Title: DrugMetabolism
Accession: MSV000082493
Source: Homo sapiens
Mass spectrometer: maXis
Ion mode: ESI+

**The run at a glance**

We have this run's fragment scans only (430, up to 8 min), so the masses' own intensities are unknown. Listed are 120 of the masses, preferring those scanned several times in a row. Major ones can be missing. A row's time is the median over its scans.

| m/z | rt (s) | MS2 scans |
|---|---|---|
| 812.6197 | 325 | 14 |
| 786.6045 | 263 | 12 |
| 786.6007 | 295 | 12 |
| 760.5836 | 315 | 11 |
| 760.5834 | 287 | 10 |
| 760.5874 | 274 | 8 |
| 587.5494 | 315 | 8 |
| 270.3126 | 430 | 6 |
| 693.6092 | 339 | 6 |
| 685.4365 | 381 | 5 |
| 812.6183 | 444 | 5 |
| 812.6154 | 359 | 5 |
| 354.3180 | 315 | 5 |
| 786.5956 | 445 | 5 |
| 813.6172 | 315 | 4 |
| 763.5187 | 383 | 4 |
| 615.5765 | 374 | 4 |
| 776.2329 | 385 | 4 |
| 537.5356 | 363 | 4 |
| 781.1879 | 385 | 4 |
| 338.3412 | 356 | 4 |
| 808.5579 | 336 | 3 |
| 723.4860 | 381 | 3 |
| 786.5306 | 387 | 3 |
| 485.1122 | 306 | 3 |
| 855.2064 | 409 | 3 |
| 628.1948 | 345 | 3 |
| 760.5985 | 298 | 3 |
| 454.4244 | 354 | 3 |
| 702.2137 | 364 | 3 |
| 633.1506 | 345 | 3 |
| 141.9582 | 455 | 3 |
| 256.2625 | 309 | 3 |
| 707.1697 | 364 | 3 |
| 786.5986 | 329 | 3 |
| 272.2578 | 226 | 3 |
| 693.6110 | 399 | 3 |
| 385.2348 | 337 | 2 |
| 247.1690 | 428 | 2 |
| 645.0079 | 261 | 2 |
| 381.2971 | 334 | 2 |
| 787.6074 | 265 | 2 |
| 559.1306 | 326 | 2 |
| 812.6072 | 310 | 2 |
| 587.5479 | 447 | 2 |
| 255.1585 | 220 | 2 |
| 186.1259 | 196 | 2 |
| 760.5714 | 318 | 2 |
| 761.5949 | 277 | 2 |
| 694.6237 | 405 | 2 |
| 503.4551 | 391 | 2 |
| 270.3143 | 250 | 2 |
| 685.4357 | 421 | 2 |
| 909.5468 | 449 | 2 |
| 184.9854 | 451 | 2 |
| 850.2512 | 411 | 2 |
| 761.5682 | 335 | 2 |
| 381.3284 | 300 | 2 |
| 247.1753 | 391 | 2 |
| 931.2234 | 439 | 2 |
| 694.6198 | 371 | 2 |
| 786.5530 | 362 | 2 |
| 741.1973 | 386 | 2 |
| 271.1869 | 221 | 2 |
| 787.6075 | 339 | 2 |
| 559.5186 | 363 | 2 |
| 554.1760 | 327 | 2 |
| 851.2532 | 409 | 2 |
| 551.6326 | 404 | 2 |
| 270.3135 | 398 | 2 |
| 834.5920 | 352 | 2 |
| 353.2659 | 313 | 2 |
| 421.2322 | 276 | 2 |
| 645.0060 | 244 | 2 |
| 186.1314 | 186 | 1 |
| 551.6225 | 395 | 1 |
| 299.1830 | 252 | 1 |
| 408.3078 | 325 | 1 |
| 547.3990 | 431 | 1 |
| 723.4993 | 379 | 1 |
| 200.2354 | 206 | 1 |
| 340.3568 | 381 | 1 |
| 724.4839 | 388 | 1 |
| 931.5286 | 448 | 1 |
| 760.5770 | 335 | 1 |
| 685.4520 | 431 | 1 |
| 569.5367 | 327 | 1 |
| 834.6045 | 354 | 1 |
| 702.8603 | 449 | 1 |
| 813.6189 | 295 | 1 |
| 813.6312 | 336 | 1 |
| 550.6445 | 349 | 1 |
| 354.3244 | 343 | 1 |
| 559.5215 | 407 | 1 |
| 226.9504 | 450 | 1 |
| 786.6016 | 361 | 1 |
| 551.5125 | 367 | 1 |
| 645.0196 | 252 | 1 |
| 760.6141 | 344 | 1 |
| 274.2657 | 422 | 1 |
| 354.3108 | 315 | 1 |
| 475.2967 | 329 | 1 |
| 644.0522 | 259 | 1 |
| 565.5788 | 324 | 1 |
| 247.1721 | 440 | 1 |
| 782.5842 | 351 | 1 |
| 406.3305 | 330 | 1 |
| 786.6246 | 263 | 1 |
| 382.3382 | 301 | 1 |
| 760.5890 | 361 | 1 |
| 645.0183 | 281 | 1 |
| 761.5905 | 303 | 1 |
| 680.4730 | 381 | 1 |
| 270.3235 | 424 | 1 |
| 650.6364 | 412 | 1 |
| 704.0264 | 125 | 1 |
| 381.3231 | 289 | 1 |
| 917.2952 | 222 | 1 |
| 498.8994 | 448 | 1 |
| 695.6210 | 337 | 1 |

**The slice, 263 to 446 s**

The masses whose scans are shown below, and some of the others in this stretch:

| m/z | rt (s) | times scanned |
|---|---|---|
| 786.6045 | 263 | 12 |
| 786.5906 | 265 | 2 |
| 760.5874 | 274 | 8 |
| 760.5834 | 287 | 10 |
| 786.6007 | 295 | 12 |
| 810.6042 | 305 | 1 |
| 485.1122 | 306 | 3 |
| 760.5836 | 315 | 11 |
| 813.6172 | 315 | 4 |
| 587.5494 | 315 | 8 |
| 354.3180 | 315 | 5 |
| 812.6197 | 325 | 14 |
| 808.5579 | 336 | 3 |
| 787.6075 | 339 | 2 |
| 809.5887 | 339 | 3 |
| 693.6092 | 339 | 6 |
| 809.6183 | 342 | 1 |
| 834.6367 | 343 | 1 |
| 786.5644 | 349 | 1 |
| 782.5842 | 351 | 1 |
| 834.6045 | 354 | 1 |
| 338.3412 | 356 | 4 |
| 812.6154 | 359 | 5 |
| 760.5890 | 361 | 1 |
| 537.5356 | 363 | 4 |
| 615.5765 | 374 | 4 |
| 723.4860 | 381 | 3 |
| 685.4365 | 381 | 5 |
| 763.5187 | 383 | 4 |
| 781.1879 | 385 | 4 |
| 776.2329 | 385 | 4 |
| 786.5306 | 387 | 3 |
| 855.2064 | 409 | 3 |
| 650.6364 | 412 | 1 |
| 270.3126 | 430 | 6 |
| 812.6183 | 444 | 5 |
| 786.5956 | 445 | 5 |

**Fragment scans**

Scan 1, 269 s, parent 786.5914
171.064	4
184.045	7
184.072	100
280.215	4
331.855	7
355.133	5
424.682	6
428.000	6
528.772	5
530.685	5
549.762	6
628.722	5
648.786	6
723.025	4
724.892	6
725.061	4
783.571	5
Ion formula probably C44H85NO8P+. Likely class: Glycerophospholipids. A better scan would help confirm this.
Peak assignments: 184.072 C5H15NO4P+ | 171.064 C8H11O4+

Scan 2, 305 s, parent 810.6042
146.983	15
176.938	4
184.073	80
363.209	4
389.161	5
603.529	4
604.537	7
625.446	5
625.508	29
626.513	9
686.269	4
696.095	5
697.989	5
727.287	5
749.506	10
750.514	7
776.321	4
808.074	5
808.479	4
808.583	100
The ion is C46H85NO8P+.
Peak assignments: 625.508 C34H74O7P+ | 604.537 C35H75NO4P+ | 146.983 C4H4O4P+

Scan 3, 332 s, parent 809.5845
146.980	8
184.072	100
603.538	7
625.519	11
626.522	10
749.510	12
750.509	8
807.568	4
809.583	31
Ion formula probably C45H82N2O8P+. A better scan would help confirm this.
Peak assignments: 809.583 C45H82N2O8P+ (precursor) | 750.509 C42H73NO8P+ (C3H9N lost) | 749.510 C43H74O8P+ (C2H8N2 lost) | 184.072 C5H15NO4P+

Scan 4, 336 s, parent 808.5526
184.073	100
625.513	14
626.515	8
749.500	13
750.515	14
Ion formula probably C45H79NO9P+.

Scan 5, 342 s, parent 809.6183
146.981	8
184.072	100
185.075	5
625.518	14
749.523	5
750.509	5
Ion formula probably C46H86N2O7P+. Another ion of the same compound would help confirm this.
Peak assignments: 184.072 C5H15NO4P+

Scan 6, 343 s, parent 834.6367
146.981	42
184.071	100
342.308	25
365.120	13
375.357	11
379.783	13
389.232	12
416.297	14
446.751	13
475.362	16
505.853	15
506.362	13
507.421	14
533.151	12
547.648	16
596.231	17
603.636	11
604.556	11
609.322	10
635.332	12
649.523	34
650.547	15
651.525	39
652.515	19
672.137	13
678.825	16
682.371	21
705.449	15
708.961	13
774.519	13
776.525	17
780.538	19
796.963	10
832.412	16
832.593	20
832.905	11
Ion formula probably C49H89NO7P+.

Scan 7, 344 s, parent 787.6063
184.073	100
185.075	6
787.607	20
Ion formula probably C44H85NO8P+. The selected precursor is its M+1 isotope peak.

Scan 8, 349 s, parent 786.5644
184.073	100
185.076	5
Ion formula probably C43H81NO9P+.
Peak assignments: 184.073 C5H15NO4P+

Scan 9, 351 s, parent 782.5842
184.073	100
Ion formula probably C41H82N3NaO7P+. Another ion of the same compound would help confirm this.

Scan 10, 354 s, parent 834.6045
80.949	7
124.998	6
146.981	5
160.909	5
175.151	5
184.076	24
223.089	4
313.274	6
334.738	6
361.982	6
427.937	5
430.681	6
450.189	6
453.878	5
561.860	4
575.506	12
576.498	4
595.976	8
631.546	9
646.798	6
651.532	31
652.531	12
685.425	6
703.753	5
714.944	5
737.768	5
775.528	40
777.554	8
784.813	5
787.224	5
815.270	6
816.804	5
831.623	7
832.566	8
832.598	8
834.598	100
Ion formula probably C48H85NO8P+. A better scan would help confirm this.

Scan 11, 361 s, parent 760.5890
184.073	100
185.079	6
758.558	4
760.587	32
Ion C42H83NO8P+, likely [M+H]+ of C42H82NO8P; structure open. Likely class: Glycerophospholipids.

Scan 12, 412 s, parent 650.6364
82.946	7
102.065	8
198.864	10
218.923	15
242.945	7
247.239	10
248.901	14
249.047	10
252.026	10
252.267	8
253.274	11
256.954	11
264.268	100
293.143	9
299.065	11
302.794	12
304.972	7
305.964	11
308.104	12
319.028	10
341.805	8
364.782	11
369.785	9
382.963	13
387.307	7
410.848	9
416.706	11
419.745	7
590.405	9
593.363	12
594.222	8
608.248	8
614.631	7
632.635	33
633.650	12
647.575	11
Ion formula probably C42H84NO3+. A better scan would help confirm this.

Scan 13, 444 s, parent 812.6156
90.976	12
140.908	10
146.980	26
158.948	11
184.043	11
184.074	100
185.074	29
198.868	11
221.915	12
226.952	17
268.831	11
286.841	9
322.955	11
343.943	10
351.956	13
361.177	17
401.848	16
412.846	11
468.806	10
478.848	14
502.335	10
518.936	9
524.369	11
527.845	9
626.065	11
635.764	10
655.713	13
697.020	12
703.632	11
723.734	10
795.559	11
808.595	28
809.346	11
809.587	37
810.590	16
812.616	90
Probably PC 38:3, C46H86NO8P, as [M+H]+.

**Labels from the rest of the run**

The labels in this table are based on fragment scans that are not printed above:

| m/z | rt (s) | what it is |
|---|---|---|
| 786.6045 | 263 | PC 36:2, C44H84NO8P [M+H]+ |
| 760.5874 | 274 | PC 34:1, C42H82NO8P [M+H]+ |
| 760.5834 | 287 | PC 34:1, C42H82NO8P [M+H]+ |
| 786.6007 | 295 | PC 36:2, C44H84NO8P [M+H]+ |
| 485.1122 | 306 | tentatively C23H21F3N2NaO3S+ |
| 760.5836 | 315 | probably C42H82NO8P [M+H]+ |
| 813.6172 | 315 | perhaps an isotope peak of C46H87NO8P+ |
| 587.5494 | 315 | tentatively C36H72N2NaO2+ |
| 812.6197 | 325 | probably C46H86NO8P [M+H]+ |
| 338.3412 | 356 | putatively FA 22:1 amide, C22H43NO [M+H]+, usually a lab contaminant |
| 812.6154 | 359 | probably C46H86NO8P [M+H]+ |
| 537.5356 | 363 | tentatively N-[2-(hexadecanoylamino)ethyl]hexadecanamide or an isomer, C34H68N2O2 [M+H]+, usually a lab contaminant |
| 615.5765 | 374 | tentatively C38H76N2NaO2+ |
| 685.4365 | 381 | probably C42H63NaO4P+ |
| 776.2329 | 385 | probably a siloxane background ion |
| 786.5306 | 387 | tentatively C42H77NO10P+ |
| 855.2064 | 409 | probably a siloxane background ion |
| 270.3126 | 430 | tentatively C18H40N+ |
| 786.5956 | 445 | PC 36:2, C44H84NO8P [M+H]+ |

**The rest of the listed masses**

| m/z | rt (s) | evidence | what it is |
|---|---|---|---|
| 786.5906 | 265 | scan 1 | tentatively C44H85NO8P+ |
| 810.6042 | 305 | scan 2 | C46H85NO8P+ |
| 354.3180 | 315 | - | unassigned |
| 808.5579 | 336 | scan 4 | tentatively C45H79NO9P+ |
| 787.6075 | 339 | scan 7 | perhaps an isotope peak of C44H85NO8P+ |
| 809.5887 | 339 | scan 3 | tentatively C45H82N2O8P+ |
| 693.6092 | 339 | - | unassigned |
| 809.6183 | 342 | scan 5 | tentatively C46H86N2O7P+ |
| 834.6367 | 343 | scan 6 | tentatively C49H89NO7P+ |
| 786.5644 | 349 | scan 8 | tentatively C43H81NO9P+ |
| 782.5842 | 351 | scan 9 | tentatively C41H82N3NaO7P+ |
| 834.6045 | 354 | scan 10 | tentatively C48H85NO8P+ |
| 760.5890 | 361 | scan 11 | probably C42H82NO8P [M+H]+ |
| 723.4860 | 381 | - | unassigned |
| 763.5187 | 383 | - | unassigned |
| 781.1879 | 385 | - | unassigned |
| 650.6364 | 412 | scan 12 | tentatively C42H84NO3+ |
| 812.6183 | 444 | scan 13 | likely PC 38:3, C46H86NO8P [M+H]+ |